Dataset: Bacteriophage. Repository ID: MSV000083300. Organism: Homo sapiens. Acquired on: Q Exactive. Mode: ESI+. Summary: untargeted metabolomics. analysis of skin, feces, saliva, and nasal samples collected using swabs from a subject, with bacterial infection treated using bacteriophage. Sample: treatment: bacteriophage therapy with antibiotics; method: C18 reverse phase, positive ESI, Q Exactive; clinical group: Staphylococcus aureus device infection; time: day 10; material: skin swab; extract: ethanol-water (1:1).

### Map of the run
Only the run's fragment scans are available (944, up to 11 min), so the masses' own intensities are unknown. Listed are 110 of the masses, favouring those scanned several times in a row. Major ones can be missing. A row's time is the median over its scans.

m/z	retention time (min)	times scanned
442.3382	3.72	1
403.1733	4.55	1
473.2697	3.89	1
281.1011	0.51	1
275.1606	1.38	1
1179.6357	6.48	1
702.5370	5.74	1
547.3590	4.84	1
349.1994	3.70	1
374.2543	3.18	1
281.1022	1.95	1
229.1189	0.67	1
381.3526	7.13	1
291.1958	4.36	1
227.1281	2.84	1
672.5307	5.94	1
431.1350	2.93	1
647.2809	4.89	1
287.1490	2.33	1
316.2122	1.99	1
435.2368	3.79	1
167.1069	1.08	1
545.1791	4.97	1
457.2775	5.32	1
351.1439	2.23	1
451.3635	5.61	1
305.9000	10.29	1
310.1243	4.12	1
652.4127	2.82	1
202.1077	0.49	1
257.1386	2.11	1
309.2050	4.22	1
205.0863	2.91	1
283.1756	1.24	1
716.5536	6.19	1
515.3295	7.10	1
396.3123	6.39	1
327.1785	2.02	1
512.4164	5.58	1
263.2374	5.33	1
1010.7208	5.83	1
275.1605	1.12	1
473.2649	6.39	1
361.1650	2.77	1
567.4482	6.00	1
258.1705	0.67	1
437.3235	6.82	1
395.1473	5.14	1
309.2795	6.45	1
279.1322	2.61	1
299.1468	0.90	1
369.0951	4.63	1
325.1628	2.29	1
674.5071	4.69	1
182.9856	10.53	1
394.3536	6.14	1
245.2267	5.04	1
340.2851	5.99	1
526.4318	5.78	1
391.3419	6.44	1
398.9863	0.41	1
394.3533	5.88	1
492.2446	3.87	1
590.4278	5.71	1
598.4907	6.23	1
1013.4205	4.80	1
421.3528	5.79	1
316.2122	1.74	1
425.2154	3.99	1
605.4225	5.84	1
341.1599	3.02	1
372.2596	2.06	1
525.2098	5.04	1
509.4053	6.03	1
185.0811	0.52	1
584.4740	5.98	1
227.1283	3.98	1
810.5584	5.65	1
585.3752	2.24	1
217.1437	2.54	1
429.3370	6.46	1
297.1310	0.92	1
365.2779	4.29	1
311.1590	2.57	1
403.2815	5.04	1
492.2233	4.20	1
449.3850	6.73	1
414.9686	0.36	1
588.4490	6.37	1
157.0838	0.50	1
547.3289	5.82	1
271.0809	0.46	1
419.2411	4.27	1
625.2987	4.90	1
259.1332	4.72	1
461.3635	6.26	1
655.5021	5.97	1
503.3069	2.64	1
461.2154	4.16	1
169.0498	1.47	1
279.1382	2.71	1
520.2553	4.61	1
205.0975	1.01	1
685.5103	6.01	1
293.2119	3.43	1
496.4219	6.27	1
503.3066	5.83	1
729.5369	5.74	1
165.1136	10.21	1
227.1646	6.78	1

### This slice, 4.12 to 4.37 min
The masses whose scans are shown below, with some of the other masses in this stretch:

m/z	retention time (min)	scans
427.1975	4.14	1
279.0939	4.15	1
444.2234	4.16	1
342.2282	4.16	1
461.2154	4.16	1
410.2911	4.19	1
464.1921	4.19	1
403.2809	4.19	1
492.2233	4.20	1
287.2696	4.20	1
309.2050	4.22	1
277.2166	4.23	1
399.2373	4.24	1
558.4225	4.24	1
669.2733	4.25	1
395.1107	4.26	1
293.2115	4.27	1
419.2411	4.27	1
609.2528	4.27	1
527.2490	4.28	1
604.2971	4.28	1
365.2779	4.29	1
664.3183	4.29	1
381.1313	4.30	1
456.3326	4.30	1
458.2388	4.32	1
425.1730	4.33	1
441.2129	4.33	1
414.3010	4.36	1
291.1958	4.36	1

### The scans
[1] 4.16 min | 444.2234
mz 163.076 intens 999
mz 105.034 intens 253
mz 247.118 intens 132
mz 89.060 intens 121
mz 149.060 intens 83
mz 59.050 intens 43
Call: Likely formula C21H30O9 ([M+NH4]+, ion C21H34NO9+). (p = 0.77).
Peaks: 247.118 C11H19O6+; 163.076 C10H11O2+; 149.060 C9H9O2+; 105.034 C7H5O+; 89.060 C4H9O2+; 59.050 C3H7O+

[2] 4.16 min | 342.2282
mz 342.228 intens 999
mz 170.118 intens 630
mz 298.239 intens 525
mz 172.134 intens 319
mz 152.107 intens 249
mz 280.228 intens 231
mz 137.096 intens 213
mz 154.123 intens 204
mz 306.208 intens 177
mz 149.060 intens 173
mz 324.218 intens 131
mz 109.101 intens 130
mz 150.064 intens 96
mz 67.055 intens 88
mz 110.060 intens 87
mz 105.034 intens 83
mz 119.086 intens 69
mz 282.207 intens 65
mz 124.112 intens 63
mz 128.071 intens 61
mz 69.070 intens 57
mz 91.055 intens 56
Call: Ion formula C18H32NO5+; adduct and structure open. (p = 0.99).
Peaks: 342.228 C18H32NO5+ precursor; 324.218 C18H30NO4+ loss of H2O; 298.239 C17H32NO3+ loss of CO2; 282.207 C16H28NO3+ loss of C2H4O2; 280.228 C17H30NO2+ loss of CH2O3; 172.134 C9H18NO2+; 170.118 C9H16NO2+; 154.123 C9H16NO+; 152.107 C9H14NO+; 149.060 C9H9O2+; 137.096 C9H13O+; 128.071 C6H10NO2+; 124.112 C8H14N+; 119.086 C9H11+; 110.060 C6H8NO+; 109.101 C8H13+; 105.034 C7H5O+; 91.055 C7H7+; 69.070 C5H9+; 67.055 C5H7+

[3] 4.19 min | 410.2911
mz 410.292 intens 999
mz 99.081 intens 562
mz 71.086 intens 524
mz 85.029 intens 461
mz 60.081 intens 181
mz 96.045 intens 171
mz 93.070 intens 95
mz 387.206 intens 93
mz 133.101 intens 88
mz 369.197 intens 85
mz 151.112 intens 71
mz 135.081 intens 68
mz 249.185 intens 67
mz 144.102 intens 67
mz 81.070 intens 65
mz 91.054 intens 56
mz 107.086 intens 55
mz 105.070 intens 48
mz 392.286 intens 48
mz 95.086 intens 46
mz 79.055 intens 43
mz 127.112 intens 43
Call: CAR 16:3;O, C23H39NO5, [M+H]+; acylcarnitine by its class-specific fragments.
Peaks: 410.292 C23H40NO5+ precursor; 249.185 C16H25O2+; 151.112 C10H15O+; 144.102 C7H14NO2+; 135.081 C9H11O+; 133.101 C10H13+; 127.112 C8H15O+; 107.086 C8H11+; 105.070 C8H9+; 99.081 C6H11O+; 96.045 C5H6NO+; 95.086 C7H11+; 93.070 C7H9+; 91.054 C7H7+; 85.029 C4H5O2+; 81.070 C6H9+; 79.055 C6H7+; 71.086 C5H11+; 60.081 C3H10N+

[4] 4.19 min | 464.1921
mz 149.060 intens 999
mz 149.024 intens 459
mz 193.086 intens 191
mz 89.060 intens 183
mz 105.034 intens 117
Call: Likely formula C23H26O9 ([M+NH4]+, ion C23H30NO9+). (p = 0.99). Class: Benzene and substituted derivatives.
Peaks: 193.086 C11H13O3+; 149.060 C9H9O2+; 149.024 C8H5O3+; 105.034 C7H5O+; 89.060 C4H9O2+
Candidates for C23H26O9 [M+NH4]+, with the chance of each: O=C(OCCOCCOC(=O)c1ccccc1C(=O)OCCOCCO)c1ccccc1 (in silico) (0.23); something else (0.77)

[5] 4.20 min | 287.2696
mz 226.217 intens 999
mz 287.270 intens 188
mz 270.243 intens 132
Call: Likely formula C16H34N2O2 ([M+H]+, ion C16H35N2O2+). (p = 0.99).
Peaks: 287.270 C16H35N2O2+ precursor; 270.243 C16H32NO2+ loss of NH3; 226.217 C14H28NO+ loss of C2H7NO
Candidates for C16H34N2O2 [M+H]+, with the chance of each: N-[2-(2-hydroxyethylamino)ethyl]dodecanamide, CCCCCCCCCCCC(=O)NCCNCCO (0.23); something else (0.77)

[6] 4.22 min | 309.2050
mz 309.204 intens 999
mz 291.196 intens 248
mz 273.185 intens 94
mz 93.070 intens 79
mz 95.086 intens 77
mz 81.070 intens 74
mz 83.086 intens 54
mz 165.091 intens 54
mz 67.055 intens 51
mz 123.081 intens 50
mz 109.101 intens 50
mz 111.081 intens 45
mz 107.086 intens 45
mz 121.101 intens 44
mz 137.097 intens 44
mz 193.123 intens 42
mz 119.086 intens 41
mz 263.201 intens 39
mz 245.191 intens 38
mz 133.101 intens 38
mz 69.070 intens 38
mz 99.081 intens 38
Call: Losses from the precursor: H2O to 291.196. Fragments with one fitting formula: 165.091 C10H13O2+, 137.097 C9H13O+, 133.101 C10H13+, 123.081 C8H11O+, 121.101 C9H13+, 119.086 C9H11+, 111.081 C7H11O+, 109.101 C8H13+, 107.086 C8H11+, 99.081 C6H11O+, 95.086 C7H11+, 93.070 C7H9+, 83.086 C6H11+, 81.070 C6H9+, 69.070 C5H9+, 67.055 C5H7+.

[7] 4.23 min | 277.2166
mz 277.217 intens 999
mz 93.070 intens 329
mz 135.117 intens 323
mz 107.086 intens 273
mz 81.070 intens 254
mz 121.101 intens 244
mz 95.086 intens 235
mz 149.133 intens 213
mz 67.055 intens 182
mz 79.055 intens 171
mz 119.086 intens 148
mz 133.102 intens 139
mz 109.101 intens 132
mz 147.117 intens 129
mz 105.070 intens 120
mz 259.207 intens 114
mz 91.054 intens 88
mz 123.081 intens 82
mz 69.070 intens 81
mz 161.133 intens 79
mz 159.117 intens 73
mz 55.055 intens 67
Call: Ion formula C18H29O2+; adduct and structure open. (p = 1.00).
Peaks: 277.217 C18H29O2+ precursor; 259.207 C18H27O+ loss of H2O; 161.133 C12H17+; 159.117 C12H15+; 149.133 C11H17+; 147.117 C11H15+; 135.117 C10H15+; 133.102 C10H13+; 123.081 C8H11O+; 121.101 C9H13+; 119.086 C9H11+; 109.101 C8H13+; 107.086 C8H11+; 105.070 C8H9+; 95.086 C7H11+; 93.070 C7H9+; 91.054 C7H7+; 81.070 C6H9+; 79.055 C6H7+; 69.070 C5H9+; 67.055 C5H7+; 55.055 C4H7+

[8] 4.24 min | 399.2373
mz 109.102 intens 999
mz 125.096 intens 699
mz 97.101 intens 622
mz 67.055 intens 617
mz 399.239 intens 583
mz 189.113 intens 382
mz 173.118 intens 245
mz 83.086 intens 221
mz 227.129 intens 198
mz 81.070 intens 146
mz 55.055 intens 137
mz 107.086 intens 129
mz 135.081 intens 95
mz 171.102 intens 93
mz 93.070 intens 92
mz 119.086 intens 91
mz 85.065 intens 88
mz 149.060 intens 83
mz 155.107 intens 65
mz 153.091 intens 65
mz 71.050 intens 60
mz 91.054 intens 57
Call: Likely formula C21H34O7 ([M+H]+, ion C21H35O7+). (p = 0.72).
Peaks: 399.239 C21H35O7+ precursor; 227.129 C12H19O4+; 189.113 C9H17O4+; 173.118 C9H17O3+; 171.102 C9H15O3+; 155.107 C9H15O2+; 153.091 C9H13O2+; 149.060 C9H9O2+; 135.081 C9H11O+; 125.096 C8H13O+; 119.086 C9H11+; 109.102 C8H13+; 107.086 C8H11+; 97.101 C7H13+; 93.070 C7H9+; 91.054 C7H7+; 85.065 C5H9O+; 83.086 C6H11+; 81.070 C6H9+; 71.050 C4H7O+; 67.055 C5H7+; 55.055 C4H7+

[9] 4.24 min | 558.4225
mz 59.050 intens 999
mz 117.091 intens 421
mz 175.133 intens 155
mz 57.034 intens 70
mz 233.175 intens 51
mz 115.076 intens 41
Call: C27H56O10, seen as [M+NH4]+; assigned to PPG (9), CC(O)COC(C)COC(C)COC(C)COC(C)COC(C)COC(C)COC(C)COC(C)CO. (p = 0.97). Class: Organooxygen compounds.
Peaks: 233.175 C12H25O4+; 175.133 C9H19O3+; 117.091 C6H13O2+; 115.076 C6H11O2+; 59.050 C3H7O+; 57.034 C3H5O+
Candidates for C27H56O10 [M+NH4]+, with the chance of each: PPG (9), CC(O)COC(C)COC(C)COC(C)COC(C)COC(C)COC(C)COC(C)COC(C)CO (0.97); something else (0.03)

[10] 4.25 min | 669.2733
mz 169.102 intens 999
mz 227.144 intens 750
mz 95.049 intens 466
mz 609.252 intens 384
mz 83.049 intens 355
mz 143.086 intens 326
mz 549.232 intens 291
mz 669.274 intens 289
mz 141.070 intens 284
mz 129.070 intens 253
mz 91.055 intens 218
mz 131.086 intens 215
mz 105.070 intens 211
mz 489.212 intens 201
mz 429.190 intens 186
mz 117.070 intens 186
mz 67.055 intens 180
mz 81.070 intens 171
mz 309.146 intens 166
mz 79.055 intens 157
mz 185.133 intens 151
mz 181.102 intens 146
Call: Likely formula C30H46O15 ([M+Na]+, ion C30H46NaO15+). This ion alone may not settle the call. (p = 0.84).
Peaks: 669.274 C30H46NaO15+ precursor; 609.252 C28H42NaO13+ loss of C2H4O2; 549.232 C26H38NaO11+; 489.212 C24H34NaO9+; 429.190 C22H30NaO7+; 309.146 C18H22NaO3+; 227.144 C16H19O+; 185.133 C14H17+; 181.102 C14H13+; 169.102 C13H13+; 143.086 C11H11+; 141.070 C11H9+; 131.086 C10H11+; 129.070 C10H9+; 117.070 C9H9+; 105.070 C8H9+; 95.049 C6H7O+; 91.055 C7H7+; 83.049 C5H7O+; 81.070 C6H9+; 79.055 C6H7+; 67.055 C5H7+

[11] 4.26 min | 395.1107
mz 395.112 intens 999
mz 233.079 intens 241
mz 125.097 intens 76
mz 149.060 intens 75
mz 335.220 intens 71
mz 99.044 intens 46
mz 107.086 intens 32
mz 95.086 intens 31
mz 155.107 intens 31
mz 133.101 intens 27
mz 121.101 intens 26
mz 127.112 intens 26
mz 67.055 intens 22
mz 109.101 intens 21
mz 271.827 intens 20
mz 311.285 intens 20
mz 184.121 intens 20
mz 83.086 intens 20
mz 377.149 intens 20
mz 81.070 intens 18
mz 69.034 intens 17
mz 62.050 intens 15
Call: Tentative composition C20H20NaO7+. (p = 0.74).
Peaks: 395.112 C20H20NaO7+ precursor; 233.079 C11H14NaO4+; 155.107 C9H15O2+; 149.060 C9H9O2+; 133.101 C10H13+; 127.112 C8H15O+; 125.097 C8H13O+; 121.101 C9H13+; 109.101 C8H13+; 107.086 C8H11+; 99.044 C5H7O2+; 95.086 C7H11+; 83.086 C6H11+; 81.070 C6H9+; 69.034 C4H5O+; 67.055 C5H7+

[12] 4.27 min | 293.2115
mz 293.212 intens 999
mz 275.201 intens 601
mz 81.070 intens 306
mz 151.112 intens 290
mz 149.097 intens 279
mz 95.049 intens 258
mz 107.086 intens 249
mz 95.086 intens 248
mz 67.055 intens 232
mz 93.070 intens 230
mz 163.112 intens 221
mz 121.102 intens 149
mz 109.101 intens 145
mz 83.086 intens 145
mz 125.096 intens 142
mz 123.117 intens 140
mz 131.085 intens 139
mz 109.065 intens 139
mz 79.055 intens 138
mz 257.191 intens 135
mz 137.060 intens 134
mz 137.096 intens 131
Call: Ion formula C18H29O3+; adduct and structure open. (p = 1.00). Class: Fatty Acyls.
Peaks: 293.212 C18H29O3+ precursor; 275.201 C18H27O2+ loss of H2O; 257.191 C18H25O+ loss of 2 H2O; 163.112 C11H15O+; 151.112 C10H15O+; 149.097 C10H13O+; 137.096 C9H13O+; 137.060 C8H9O2+; 131.085 C10H11+; 125.096 C8H13O+; 123.117 C9H15+; 121.102 C9H13+; 109.101 C8H13+; 109.065 C7H9O+; 107.086 C8H11+; 95.086 C7H11+; 95.049 C6H7O+; 93.070 C7H9+; 83.086 C6H11+; 81.070 C6H9+; 79.055 C6H7+; 67.055 C5H7+

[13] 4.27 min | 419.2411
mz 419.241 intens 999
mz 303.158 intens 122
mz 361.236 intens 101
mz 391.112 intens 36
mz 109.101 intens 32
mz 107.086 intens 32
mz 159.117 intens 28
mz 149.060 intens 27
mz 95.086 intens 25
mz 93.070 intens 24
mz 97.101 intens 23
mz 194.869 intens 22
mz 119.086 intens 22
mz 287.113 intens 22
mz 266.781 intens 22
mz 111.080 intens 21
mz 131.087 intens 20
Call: Tentative composition C22H36NaO6+. (p = 0.76).
Peaks: 419.241 C22H36NaO6+ precursor; 361.236 C20H34NaO4+ loss of C2H2O2; 303.158 C16H24NaO4+; 159.117 C12H15+; 149.060 C9H9O2+; 119.086 C9H11+; 111.080 C7H11O+; 109.101 C8H13+; 107.086 C8H11+; 97.101 C7H13+; 95.086 C7H11+; 93.070 C7H9+

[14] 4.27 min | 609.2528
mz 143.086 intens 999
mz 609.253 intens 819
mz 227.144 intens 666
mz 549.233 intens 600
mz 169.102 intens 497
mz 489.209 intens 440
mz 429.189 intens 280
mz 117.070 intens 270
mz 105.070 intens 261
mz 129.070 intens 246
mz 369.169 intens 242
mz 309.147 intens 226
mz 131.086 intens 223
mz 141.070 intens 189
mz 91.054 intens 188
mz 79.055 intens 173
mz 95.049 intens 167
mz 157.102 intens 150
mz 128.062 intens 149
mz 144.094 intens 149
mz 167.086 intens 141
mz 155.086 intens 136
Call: Likely formula C28H42O13 ([M+Na]+, ion C28H42NaO13+). (p = 0.85).
Peaks: 609.253 C28H42NaO13+ precursor; 549.233 C26H38NaO11+ loss of C2H4O2; 429.189 C22H30NaO7+; 369.169 C20H26NaO5+; 309.147 C18H22NaO3+; 227.144 C16H19O+; 169.102 C13H13+; 167.086 C13H11+; 157.102 C12H13+; 155.086 C12H11+; 144.094 C11H12+•; 143.086 C11H11+; 141.070 C11H9+; 131.086 C10H11+; 129.070 C10H9+; 128.062 C10H8+•; 117.070 C9H9+; 105.070 C8H9+; 95.049 C6H7O+; 91.054 C7H7+; 79.055 C6H7+

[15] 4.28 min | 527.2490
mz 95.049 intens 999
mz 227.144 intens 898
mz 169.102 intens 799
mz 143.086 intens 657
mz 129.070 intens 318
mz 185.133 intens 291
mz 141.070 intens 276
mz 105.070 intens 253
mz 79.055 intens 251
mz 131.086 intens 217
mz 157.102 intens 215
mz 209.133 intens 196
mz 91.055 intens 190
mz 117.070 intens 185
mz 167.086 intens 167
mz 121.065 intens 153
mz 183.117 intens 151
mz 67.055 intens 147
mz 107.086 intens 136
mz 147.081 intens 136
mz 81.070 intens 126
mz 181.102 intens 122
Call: Ion formula C26H39O11+; adduct and structure open. (p = 0.98).
Peaks: 227.144 C16H19O+; 209.133 C16H17+; 185.133 C14H17+; 183.117 C14H15+; 181.102 C14H13+; 169.102 C13H13+; 167.086 C13H11+; 157.102 C12H13+; 147.081 C10H11O+; 143.086 C11H11+; 141.070 C11H9+; 131.086 C10H11+; 129.070 C10H9+; 121.065 C8H9O+; 117.070 C9H9+; 107.086 C8H11+; 105.070 C8H9+; 95.049 C6H7O+; 91.055 C7H7+; 81.070 C6H9+; 79.055 C6H7+; 67.055 C5H7+

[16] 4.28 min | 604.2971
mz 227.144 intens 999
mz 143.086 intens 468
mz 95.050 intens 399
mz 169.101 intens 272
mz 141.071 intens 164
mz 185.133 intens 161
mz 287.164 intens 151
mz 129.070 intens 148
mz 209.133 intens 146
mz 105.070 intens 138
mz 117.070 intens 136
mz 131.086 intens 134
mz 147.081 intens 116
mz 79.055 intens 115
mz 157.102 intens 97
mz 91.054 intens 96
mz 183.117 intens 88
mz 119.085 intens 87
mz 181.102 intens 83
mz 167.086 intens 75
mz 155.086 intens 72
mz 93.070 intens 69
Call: Elutes with scan 14, and the two masses fit one molecule, C28H42O13, as [M+Na]+ there and [M+NH4]+ here. So this ion is probably C28H46NO13+.
Peaks: 287.164 C18H23O3+; 227.144 C16H19O+; 209.133 C16H17+; 185.133 C14H17+; 183.117 C14H15+; 181.102 C14H13+; 169.101 C13H13+; 167.086 C13H11+; 157.102 C12H13+; 155.086 C12H11+; 147.081 C10H11O+; 143.086 C11H11+; 141.071 C11H9+; 131.086 C10H11+; 129.070 C10H9+; 119.085 C9H11+; 117.070 C9H9+; 105.070 C8H9+; 95.050 C6H7O+; 93.070 C7H9+; 91.054 C7H7+; 79.055 C6H7+

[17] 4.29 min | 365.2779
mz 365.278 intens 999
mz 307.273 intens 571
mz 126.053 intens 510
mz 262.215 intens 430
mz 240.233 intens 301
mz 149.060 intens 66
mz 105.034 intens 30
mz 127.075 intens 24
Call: Lauramidopropyl betaine, CCCCCCCCCCCC(=O)NCCC[N+](C)(C)CC(=O)[O-] or a close isomer (C19H38N2O3, [M+Na]+). (p = 0.94). Class: Carboxylic acids and derivatives.
Peaks: 365.278 C19H38N2NaO3+ precursor; 307.273 C17H36N2NaO+ loss of C2H2O2; 262.215 C15H29NNaO+; 240.233 C15H30NO+; 149.060 C9H9O2+; 127.075 C7H11O2+; 126.053 C4H9NNaO2+; 105.034 C7H5O+

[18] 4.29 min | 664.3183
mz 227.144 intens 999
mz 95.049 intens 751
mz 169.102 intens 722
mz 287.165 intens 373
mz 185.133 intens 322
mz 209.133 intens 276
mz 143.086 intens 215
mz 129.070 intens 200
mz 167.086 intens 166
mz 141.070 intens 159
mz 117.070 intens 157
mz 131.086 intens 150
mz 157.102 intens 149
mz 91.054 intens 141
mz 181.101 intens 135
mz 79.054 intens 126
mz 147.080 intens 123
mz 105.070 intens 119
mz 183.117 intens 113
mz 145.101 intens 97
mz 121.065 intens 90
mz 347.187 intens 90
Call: Appears at about the same time as scan 10, and together they fit one molecule, C30H46O15, as [M+Na]+ there and [M+NH4]+ here. That would make the ion C30H50NO15+.
Peaks: 347.187 C20H27O5+; 287.165 C18H23O3+; 227.144 C16H19O+; 209.133 C16H17+; 185.133 C14H17+; 183.117 C14H15+; 181.101 C14H13+; 169.102 C13H13+; 167.086 C13H11+; 157.102 C12H13+; 147.080 C10H11O+; 145.101 C11H13+; 143.086 C11H11+; 141.070 C11H9+; 131.086 C10H11+; 129.070 C10H9+; 121.065 C8H9O+; 117.070 C9H9+; 105.070 C8H9+; 95.049 C6H7O+; 91.054 C7H7+; 79.054 C6H7+

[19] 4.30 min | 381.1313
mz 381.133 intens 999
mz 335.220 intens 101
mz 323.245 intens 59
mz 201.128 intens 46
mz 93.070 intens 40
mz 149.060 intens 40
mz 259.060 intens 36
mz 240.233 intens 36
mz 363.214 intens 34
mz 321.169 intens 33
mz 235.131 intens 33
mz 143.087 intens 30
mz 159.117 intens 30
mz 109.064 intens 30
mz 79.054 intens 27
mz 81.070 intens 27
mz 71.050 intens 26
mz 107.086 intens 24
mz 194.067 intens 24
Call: Tentative composition C20H22NaO6+.

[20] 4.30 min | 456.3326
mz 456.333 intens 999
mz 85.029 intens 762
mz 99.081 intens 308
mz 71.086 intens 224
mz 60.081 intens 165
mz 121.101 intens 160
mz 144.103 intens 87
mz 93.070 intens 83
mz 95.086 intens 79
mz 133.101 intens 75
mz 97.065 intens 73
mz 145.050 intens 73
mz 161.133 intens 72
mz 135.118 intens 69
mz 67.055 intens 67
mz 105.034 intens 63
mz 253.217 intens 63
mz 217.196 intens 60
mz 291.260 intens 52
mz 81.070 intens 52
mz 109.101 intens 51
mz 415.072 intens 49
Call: [M+H]+ of CAR 18:2;O2, C25H45NO6 (rule-based lipid annotation).
Peaks: 456.333 C25H46NO6+ precursor; 253.217 C16H29O2+; 217.196 C16H25+; 161.133 C12H17+; 145.050 C6H9O4+; 144.103 C7H14NO2+; 135.118 C10H15+; 133.101 C10H13+; 121.101 C9H13+; 109.101 C8H13+; 105.034 C7H5O+; 99.081 C6H11O+; 97.065 C6H9O+; 95.086 C7H11+; 93.070 C7H9+; 85.029 C4H5O2+; 81.070 C6H9+; 71.086 C5H11+; 67.055 C5H7+; 60.081 C3H10N+

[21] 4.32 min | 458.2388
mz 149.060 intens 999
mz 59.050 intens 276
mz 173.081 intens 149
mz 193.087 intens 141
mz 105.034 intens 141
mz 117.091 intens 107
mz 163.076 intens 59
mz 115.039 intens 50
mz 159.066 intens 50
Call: Likely formula C22H32O9 ([M+NH4]+, ion C22H36NO9+). (p = 0.95). Class: Benzene and substituted derivatives.
Peaks: 193.087 C11H13O3+; 173.081 C8H13O4+; 163.076 C10H11O2+; 159.066 C7H11O4+; 149.060 C9H9O2+; 117.091 C6H13O2+; 115.039 C5H7O3+; 105.034 C7H5O+; 59.050 C3H7O+

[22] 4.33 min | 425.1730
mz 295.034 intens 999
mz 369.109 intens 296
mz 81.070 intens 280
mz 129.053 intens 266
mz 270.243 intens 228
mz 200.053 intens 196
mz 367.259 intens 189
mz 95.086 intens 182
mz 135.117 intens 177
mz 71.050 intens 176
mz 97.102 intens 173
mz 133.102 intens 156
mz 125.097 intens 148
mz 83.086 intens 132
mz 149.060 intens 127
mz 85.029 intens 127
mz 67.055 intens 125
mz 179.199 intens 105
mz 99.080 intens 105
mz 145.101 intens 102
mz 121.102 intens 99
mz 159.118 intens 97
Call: Fragments with one fitting formula: 135.117 C10H15+, 133.102 C10H13+, 121.102 C9H13+, 99.080 C6H11O+, 97.102 C7H13+, 95.086 C7H11+, 85.029 C4H5O2+, 83.086 C6H11+, 81.070 C6H9+, 71.050 C4H7O+, 67.055 C5H7+.

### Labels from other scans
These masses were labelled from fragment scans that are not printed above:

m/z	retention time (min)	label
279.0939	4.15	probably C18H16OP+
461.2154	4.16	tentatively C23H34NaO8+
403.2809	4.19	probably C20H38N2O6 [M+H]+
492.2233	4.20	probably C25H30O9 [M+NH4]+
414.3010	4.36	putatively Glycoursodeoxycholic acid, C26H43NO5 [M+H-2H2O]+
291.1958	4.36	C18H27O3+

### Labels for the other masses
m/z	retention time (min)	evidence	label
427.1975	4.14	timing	probably [M+H]+ of the molecule that gives 444.2234 (C21H30O9)
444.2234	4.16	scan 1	probably C21H30O9 [M+NH4]+
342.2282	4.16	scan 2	C18H32NO5+
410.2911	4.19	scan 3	CAR 16:3;O, C23H39NO5 [M+H]+
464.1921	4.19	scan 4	probably C23H26O9 [M+NH4]+
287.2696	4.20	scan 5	probably C16H34N2O2 [M+H]+
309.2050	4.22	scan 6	unknown
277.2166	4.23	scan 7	C18H29O2+
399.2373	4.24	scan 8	probably C21H34O7 [M+H]+
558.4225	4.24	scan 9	PPG (9), C27H56O10 [M+NH4]+, usually a lab contaminant
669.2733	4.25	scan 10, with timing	probably [M+Na]+ of the molecule that gives 664.3183 (C30H46O15)
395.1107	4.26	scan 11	tentatively C20H20NaO7+
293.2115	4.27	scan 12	C18H29O3+
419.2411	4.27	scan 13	tentatively C22H36NaO6+
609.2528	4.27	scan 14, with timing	probably [M+Na]+ of the molecule that gives 604.2971 (C28H42O13)
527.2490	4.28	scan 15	C26H39O11+
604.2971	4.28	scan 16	probably C28H42O13 [M+NH4]+
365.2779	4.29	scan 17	Lauramidopropyl betaine or an isomer, C19H38N2O3 [M+Na]+, usually a lab contaminant
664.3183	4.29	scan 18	probably C30H46O15 [M+NH4]+
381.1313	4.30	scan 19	tentatively C20H22NaO6+
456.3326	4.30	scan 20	CAR 18:2;O2, C25H45NO6 [M+H]+
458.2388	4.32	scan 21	probably C22H32O9 [M+NH4]+
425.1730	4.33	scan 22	unknown
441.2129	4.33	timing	probably [M+H]+ of the molecule that gives 458.2388 (C22H32O9)

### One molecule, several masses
- At 4.16 min, 2 masses probably come from one molecule, C21H30O9: 444.2234 [M+NH4]+ and 427.1975 [M+H]+.
- At 4.28 min, 2 masses probably come from one molecule, C28H42O13: 604.2971 [M+NH4]+ and 609.2528 [M+Na]+.
- At 4.29 min, 2 masses probably come from one molecule, C30H46O15: 664.3183 [M+NH4]+ and 669.2733 [M+Na]+.
- At 4.32 min, 2 masses probably come from one molecule, C22H32O9: 458.2388 [M+NH4]+ and 441.2129 [M+H]+.